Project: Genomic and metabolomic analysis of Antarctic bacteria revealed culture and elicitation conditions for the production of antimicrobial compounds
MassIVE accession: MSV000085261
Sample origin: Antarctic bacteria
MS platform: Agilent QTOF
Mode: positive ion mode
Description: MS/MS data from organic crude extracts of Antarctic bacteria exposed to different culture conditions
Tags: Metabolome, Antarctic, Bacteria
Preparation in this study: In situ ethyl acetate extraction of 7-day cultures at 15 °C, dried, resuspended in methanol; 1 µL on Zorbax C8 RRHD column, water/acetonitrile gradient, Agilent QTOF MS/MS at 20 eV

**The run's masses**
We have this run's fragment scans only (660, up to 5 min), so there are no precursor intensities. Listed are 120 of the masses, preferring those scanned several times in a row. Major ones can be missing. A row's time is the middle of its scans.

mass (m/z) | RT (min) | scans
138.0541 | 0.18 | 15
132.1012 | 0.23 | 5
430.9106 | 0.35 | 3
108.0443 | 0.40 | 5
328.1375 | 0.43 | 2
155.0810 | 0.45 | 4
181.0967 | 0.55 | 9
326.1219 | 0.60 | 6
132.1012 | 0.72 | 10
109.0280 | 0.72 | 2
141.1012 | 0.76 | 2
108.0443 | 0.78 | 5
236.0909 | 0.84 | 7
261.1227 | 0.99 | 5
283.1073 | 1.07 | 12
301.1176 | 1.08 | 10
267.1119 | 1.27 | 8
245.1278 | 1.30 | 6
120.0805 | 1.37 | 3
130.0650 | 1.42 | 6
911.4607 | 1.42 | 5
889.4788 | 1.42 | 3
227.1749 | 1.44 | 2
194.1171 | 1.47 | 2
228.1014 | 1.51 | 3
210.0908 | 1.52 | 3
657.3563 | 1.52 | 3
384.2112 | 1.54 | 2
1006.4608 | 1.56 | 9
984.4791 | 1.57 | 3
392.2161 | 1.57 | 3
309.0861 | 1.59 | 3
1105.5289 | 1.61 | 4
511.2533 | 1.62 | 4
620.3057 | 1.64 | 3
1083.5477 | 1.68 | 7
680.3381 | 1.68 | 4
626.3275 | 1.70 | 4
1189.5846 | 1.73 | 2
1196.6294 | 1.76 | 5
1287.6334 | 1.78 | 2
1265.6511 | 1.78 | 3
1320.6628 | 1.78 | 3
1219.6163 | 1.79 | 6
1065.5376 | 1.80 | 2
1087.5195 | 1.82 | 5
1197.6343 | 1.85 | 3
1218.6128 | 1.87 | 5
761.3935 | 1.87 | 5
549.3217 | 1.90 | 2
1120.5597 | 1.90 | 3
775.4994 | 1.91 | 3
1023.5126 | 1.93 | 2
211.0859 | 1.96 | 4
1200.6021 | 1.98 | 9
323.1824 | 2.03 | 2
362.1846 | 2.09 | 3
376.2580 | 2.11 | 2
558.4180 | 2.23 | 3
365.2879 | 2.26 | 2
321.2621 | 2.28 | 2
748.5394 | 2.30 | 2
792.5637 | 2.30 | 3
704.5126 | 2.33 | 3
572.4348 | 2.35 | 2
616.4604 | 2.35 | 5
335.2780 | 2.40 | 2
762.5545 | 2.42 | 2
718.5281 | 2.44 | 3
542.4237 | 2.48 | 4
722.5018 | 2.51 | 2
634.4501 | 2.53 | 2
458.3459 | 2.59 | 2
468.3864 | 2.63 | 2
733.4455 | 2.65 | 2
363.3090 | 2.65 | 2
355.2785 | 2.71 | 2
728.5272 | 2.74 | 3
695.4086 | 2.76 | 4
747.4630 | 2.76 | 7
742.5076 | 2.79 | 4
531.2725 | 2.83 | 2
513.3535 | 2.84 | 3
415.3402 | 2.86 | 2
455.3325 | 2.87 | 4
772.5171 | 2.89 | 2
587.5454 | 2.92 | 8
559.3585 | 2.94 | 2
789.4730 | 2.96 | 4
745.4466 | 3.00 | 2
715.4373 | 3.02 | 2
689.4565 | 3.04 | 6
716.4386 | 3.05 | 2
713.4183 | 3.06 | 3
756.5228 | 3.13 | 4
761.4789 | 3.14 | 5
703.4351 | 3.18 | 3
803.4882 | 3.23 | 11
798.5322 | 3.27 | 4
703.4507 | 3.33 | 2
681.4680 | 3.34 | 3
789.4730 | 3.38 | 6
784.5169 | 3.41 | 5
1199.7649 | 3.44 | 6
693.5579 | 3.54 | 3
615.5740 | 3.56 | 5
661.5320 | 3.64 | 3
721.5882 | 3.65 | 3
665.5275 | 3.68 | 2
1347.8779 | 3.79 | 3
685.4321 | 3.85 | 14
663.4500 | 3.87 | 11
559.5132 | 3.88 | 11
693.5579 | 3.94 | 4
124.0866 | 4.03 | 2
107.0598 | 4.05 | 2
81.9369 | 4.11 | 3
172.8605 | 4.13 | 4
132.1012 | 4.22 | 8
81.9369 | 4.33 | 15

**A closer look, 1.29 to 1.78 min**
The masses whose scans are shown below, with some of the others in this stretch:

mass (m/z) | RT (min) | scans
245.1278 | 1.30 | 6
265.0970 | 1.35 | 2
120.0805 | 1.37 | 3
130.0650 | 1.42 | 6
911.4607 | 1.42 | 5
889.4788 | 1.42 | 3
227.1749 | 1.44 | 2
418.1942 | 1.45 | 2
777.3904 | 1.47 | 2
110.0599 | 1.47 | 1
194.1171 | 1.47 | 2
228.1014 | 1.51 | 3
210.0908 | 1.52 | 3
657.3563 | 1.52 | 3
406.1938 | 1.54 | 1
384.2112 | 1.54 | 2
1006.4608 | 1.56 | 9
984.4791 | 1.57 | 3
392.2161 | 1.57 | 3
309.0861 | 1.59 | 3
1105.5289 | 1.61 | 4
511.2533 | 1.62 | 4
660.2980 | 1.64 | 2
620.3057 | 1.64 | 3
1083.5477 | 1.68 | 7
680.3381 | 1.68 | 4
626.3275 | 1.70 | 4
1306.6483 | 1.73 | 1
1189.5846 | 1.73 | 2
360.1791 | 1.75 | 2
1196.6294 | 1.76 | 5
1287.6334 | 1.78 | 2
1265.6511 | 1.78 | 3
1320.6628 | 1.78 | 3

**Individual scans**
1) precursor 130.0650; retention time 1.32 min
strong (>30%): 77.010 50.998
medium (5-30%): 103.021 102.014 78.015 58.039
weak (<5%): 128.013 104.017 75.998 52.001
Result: Composition C9H8N+; not identified further. This scan alone may not settle the call. Much of the strong signal is not assigned to this ion.

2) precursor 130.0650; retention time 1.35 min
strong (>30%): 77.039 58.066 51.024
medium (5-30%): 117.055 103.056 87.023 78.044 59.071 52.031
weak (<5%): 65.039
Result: Composition C9H8N+; not identified further. Confidence 1.00.
Peak assignments: 51.024 C4H3+ (C5H5N lost); 65.039 C5H5+ (C4H3N lost); 77.039 C6H5+ (C3H3N lost)

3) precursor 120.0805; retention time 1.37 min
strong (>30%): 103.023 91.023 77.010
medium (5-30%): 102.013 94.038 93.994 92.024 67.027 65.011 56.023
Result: Best ion formula, uncertain: C8H10N+. Much of the strong signal is not assigned to this ion.

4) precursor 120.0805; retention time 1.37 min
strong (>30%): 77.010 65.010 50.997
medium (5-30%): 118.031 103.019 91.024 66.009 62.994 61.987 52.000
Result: Best ion formula, uncertain: C8H10N+. This scan alone may not settle the call. Much of the strong signal is not assigned to this ion.

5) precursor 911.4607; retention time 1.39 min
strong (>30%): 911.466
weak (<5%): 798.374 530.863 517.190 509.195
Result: Tentatively CCC(C)C(NC(=O)C1CCCN1C(=O)CNC(=O)C1CCCN1C(=O)C(Cc1ccccc1)NC(=O)C1CCCN1C(=O)C(Cc1ccc(O)cc1)NC(=O)C(N)C(C)C)C(=O)O or a related isomer (C46H64N8O10, [M+Na]+). Confidence 0.51. Class: Carboxylic acids and derivatives. This ion alone may not settle the call.

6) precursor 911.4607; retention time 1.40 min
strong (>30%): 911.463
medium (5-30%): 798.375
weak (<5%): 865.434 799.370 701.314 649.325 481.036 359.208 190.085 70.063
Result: Ion C46H64N8NaO10+, likely [M+Na]+ of C46H64N8O10; structure open. Confidence 0.86. Class: Carboxylic acids and derivatives. This ion alone may not settle the call.
Peak assignments: 70.063 C4H8N+; 190.085 C11H12NO2+; 911.463 C46H64N8NaO10+ (precursor)

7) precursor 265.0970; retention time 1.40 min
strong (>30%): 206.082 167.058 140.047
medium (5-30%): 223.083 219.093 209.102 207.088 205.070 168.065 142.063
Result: Best ion formula, uncertain: C16H13N2O2+. Confidence 0.69.
Peak assignments: 142.063 C10H8N+ (C6H5NO2 lost); 167.058 C11H7N2+ (C5H6O2 lost); 219.093 C15H11N2+ (CH2O2 lost)
Chance of each structure for C16H12N2O2 [M+H]+: Perlolyrine, OCc1ccc(-c2nccc3c2[nH]c2ccccc23)o1, p=0.49; none of these, p=0.51

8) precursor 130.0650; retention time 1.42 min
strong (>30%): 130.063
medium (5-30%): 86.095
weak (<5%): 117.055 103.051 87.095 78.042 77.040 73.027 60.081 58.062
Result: No formula scored well. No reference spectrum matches.

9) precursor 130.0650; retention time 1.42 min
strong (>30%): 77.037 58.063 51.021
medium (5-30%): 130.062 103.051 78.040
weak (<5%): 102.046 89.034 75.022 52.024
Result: Composition C9H8N+; not identified further. This scan alone may not settle the call. Much of the strong signal is not assigned to this ion.

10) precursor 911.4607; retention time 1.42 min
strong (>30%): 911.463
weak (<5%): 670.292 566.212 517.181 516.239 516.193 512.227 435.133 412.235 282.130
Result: Best ion formula, uncertain: C46H64N8NaO10+. This ion alone may not settle the call. Confidence 0.71.

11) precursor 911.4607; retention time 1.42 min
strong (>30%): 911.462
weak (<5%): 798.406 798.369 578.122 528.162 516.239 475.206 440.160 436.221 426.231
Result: Best ion formula, uncertain: C46H64N8NaO10+. This ion alone may not settle the call. Confidence 0.71.

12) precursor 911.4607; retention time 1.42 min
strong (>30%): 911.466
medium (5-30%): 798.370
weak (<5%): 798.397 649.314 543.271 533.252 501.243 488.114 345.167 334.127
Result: Tentatively CCC(C)C(NC(=O)C1CCCN1C(=O)CNC(=O)C1CCCN1C(=O)C(Cc1ccccc1)NC(=O)C1CCCN1C(=O)C(Cc1ccc(O)cc1)NC(=O)C(N)C(C)C)C(=O)O or a related isomer (C46H64N8O10, [M+Na]+). Confidence 0.51. Class: Carboxylic acids and derivatives. This ion alone may not settle the call.

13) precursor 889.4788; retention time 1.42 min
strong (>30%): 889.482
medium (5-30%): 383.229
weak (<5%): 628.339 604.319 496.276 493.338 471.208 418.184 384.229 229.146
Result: Elutes with scan 5, and the two masses fit one molecule, C46H64N8O10, as [M+Na]+ there and [M+H]+ here. Tentatively CCC(C)C(NC(=O)C1CCCN1C(=O)CNC(=O)C1CCCN1C(=O)C(Cc1ccccc1)NC(=O)C1CCCN1C(=O)C(Cc1ccc(O)cc1)NC(=O)C(N)C(C)C)C(=O)O or a related isomer (C46H64N8O10, [M+H]+). Confidence 0.51. Class: Carboxylic acids and derivatives. This scan alone may not settle the call.
Chance of each structure for C46H64N8O10 [M+H]+: CCC(C)C(NC(=O)C1CCCN1C(=O)CNC(=O)C1CCCN1C(=O)C(Cc1ccccc1)NC(=O)C1CCCN1C(=O)C(Cc1ccc(O)cc1)NC(=O)C(N)C(C)C)C(=O)O, p=0.34; none of these, p=0.66

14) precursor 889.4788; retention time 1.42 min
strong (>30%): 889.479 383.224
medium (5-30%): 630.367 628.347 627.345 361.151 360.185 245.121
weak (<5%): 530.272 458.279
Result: Elutes with scan 5, and together they fit one molecule, C46H64N8O10, as [M+Na]+ there and [M+H]+ here. That would make the ion C46H65N8O10+.
Chance of each structure for C46H64N8O10 [M+H]+: CCC(C)C(NC(=O)C1CCCN1C(=O)CNC(=O)C1CCCN1C(=O)C(Cc1ccccc1)NC(=O)C1CCCN1C(=O)C(Cc1ccc(O)cc1)NC(=O)C(N)C(C)C)C(=O)O, p=0.18; none of these, p=0.82

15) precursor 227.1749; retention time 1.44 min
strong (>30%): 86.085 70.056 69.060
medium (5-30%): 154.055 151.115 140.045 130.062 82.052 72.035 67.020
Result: Best ion formula, uncertain: C12H23N2O2+. This scan alone may not settle the call. Much of the strong signal is not assigned to this ion.

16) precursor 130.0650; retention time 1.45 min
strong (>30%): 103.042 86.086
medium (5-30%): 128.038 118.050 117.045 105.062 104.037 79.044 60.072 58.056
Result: Composition C9H8N+; not identified further. This scan alone may not settle the call.

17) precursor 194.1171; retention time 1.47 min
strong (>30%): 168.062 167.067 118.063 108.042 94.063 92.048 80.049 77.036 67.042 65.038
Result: Ion C11H16NO2+, likely [M+H]+ of C11H15NO2; structure open. Confidence 0.88.
Peak assignments: 65.038 C5H5+ (C6H11NO2 lost); 80.049 C5H6N+ (C6H10O2 lost); 92.048 C6H6N+ (C5H10O2 lost); 94.063 C6H8N+ (C5H8O2 lost)

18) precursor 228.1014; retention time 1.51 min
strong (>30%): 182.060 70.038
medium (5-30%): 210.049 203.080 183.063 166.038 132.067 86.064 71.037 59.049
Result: Best ion formula, uncertain: C14H14NO2+. This scan alone may not settle the call.

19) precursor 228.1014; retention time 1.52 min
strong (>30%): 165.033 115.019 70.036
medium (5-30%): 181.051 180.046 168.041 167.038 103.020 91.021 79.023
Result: Best ion formula, uncertain: C14H14NO2+. This scan alone may not settle the call. Much of the strong signal is not assigned to this ion.

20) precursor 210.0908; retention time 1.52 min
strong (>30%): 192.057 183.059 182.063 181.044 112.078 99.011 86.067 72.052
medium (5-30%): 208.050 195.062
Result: Best ion formula, uncertain: C14H12NO+. This ion alone may not settle the call.

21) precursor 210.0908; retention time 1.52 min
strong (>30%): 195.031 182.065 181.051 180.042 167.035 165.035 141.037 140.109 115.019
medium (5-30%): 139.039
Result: Best ion formula, uncertain: C14H12NO+. This ion alone may not settle the call.

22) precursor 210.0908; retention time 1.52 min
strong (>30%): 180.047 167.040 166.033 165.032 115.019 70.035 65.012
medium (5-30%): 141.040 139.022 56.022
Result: Best ion formula, uncertain: C14H12NO+. This ion alone may not settle the call. Much of the strong signal is not assigned to this ion.

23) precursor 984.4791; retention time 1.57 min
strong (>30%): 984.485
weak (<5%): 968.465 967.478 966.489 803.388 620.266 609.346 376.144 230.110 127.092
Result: No formula scored well. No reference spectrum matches.

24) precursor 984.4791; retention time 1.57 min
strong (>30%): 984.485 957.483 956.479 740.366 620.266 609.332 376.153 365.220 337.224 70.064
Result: Mass differences fit CO to 956.479. Fragments with one fitting formula: 70.064 C4H8N+. Commonly read as 70.064 (proline immonium), though other structures fit. No formula scored well. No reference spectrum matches.

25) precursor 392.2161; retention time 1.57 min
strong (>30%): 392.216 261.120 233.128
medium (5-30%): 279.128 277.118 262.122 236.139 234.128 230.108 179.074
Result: Formula candidates: C20H30N3O5+ 0.51. The first would be C20H29N3O5 as [M+H]+. Assuming C20H30N3O5+: assigned product ions: 277.118 C14H17N2O4+, 261.120 C14H17N2O3+, 236.139 C12H18N3O2+, 234.128 C17H16N+, 233.128 C13H17N2O2+. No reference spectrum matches.

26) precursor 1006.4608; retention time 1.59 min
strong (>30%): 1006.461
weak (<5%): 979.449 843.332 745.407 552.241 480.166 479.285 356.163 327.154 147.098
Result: Mass differences fit HCN to 979.449. No formula scored well. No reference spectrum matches.

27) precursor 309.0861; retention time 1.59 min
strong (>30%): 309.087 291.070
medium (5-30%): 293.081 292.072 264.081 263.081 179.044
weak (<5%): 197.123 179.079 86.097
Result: Best ion formula, uncertain: C17H13N2O4+. This scan alone may not settle the call.

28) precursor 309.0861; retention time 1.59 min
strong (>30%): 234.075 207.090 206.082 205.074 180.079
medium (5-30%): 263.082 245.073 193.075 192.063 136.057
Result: Best ion formula, uncertain: C17H13N2O4+.

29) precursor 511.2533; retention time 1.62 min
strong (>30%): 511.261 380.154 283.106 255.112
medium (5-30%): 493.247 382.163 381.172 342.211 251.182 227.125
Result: Best ion formula, uncertain: C27H35N4O6+. Confidence 0.58.
Peak assignments: 255.112 C15H15N2O2+; 283.106 C16H15N2O3+; 382.163 C22H24NO5+ (C5H11N3O lost); 493.247 C27H33N4O5+ (H2O lost)

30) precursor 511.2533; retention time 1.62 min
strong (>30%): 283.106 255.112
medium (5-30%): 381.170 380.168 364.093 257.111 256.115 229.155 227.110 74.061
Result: Ion C27H35N4O6+, likely [M+H]+ of C27H34N4O6; structure open. This scan alone may not settle the call. Confidence 0.90.
Peak assignments: 74.061 C3H8NO+; 229.155 C11H21N2O3+; 255.112 C15H15N2O2+; 257.111 C11H17N2O5+; 283.106 C16H15N2O3+

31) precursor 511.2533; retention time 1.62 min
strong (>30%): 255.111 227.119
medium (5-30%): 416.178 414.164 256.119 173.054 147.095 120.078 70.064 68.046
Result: Ion C27H35N4O6+, likely [M+H]+ of C27H34N4O6; structure open. This scan alone may not settle the call. Confidence 0.90.
Peak assignments: 70.064 C4H8N+; 173.054 C6H9N2O4+; 227.119 C14H15N2O+; 256.119 C12H18NO5+; 414.164 C21H24N3O6+ (C6H11N lost); 416.178 C21H26N3O6+ (C6H9N lost)

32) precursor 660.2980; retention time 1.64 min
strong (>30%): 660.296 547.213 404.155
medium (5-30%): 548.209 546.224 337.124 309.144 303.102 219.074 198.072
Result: Formula candidates: C34H46NO12+ 0.16. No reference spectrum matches.

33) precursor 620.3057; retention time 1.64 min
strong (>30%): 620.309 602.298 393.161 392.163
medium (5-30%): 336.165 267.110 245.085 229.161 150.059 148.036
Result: Formula C36H38FN7O2 ([M+H]+), rings plus double bonds: 21. No structure assigned.
Peak assignments: 229.161 C13H22FO2+; 267.110 C16H15N2O2+; 602.298 C36H37FN7O+ (H2O lost); 620.309 C36H39FN7O2+ (precursor)

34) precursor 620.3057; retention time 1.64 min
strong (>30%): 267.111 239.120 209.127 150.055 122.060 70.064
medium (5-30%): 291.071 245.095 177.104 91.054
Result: Fragments with one fitting formula: 91.054 C7H7+, 70.064 C4H8N+. Commonly read as 91.054 (benzyl or tropylium), 70.064 (proline immonium), though other structures fit. No formula scored well. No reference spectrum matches.

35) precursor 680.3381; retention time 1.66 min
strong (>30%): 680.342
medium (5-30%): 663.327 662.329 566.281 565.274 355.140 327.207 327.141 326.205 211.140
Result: Ion C34H46N7O8+, likely [M+H]+ of C34H45N7O8; structure open. Confidence 0.70.
Peak assignments: 211.140 C6H19N4O4+; 662.329 C34H44N7O7+ (H2O lost); 680.342 C34H46N7O8+ (precursor)

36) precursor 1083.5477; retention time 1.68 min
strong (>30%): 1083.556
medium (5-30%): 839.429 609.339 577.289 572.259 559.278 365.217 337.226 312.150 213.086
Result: No formula scored well. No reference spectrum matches.

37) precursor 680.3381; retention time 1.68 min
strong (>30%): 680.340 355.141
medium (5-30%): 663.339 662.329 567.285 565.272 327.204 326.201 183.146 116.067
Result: Best ion formula, uncertain: C34H46N7O8+. This scan alone may not settle the call. Confidence 0.73.
Peak assignments: 326.201 C11H28N5O6+; 662.329 C34H44N7O7+ (H2O lost); 680.340 C34H46N7O8+ (precursor)

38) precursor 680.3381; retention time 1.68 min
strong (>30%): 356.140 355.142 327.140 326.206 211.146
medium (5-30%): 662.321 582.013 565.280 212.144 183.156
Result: Best ion formula, uncertain: C34H46N7O8+. Confidence 0.74.
Peak assignments: 211.146 C16H19+

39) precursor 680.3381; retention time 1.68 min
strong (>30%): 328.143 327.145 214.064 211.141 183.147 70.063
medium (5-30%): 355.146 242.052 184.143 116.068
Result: Best ion formula, uncertain: C34H46N7O8+. This scan alone may not settle the call. Confidence 0.73.
Peak assignments: 183.147 C10H19N2O+; 184.143 C9H18N3O+; 211.141 C6H19N4O4+; 242.052 C7H8N5O5+

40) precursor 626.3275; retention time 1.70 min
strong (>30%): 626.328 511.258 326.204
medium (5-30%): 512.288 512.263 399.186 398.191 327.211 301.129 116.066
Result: Ion C31H44N7O7+, likely [M+H]+ of C31H43N7O7; structure open. This scan alone may not settle the call. Confidence 0.90.
Peak assignments: 399.186 C17H27N4O7+; 512.288 C27H38N5O5+ (C4H6N2O2 lost); 626.328 C31H44N7O7+ (precursor)

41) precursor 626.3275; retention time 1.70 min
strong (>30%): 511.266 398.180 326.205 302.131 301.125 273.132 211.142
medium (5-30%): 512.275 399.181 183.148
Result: Ion C31H44N7O7+, likely [M+H]+ of C31H43N7O7; structure open. This scan alone may not settle the call. Confidence 0.89.
Peak assignments: 183.148 C10H19N2O+; 211.142 C11H19N2O2+; 302.131 C12H20N3O6+

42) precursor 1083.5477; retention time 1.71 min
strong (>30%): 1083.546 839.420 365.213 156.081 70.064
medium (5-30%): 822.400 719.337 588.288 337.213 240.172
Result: Fragments with one fitting formula: 70.064 C4H8N+. Commonly read as 70.064 (proline immonium), though other structures fit. No formula scored well. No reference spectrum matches.

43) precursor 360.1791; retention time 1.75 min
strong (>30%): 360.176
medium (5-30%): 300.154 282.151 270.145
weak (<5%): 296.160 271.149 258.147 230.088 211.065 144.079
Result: Best ion formula, uncertain: C20H26NO5+. This spectrum alone may not be enough to confirm it. Confidence 0.54.
Peak assignments: 144.079 C10H10N+; 258.147 C16H20NO2+ (C4H6O3 lost); 282.151 C18H20NO2+ (C2H6O3 lost); 360.176 C20H26NO5+ (precursor)

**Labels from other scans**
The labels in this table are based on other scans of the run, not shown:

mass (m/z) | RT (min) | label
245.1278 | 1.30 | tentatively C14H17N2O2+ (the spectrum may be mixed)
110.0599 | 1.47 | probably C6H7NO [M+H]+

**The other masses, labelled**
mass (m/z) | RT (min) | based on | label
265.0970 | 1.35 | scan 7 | tentatively C16H13N2O2+
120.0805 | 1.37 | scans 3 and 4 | tentatively C8H10N+ (the spectrum may be mixed)
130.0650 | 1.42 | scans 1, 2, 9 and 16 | probably C9H8N+ (the spectrum may be mixed)
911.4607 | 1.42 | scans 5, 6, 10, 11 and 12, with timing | probably [M+Na]+ of the molecule that gives 889.4788 (C46H64N8O10)
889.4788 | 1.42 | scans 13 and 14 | tentatively CCC(C)C(NC(=O)C1CCCN1C(=O)CNC(=O)C1CCCN1C(=O)C(Cc1ccccc1)NC(=O)C1CCCN1C(=O)C(Cc1ccc(O)cc1)NC(=O)C(N)C(C)C)C(=O)O or an isomer, C46H64N8O10 [M+H]+
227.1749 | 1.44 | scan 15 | tentatively C12H23N2O2+ (the spectrum may be mixed)
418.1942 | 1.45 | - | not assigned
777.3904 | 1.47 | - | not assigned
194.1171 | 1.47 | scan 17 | probably C11H15NO2 [M+H]+
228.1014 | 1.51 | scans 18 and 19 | tentatively C14H14NO2+
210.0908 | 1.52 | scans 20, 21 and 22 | tentatively C14H12NO+
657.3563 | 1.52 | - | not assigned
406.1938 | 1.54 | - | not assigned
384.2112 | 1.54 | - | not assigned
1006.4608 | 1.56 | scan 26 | not assigned
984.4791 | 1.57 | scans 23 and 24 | not assigned
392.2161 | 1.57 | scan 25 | not assigned
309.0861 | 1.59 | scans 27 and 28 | tentatively C17H13N2O4+
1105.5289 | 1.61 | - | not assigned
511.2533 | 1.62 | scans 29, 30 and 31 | probably C27H34N4O6 [M+H]+
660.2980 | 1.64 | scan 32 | not assigned
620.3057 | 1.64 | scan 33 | probably C36H38FN7O2 [M+H]+
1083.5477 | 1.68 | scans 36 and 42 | not assigned
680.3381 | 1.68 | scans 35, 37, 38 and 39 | probably C34H45N7O8 [M+H]+
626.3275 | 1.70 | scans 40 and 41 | probably C31H43N7O7 [M+H]+
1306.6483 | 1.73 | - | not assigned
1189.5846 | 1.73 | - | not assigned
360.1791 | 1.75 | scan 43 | tentatively C20H26NO5+
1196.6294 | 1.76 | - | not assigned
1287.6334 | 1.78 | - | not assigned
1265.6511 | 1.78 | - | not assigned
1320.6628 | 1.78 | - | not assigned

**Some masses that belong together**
- At 1.42 min, 2 masses probably come from one molecule, tentatively CCC(C)C(NC(=O)C1CCCN1C(=O)CNC(=O)C1CCCN1C(=O)C(Cc1ccccc1)NC(=O)C1CCCN1C(=O)C(Cc1ccc(O)cc1)NC(=O)C(N)C(C)C)C(=O)O or an isomer (C46H64N8O10): 889.4788 [M+H]+ and 911.4607 [M+Na]+.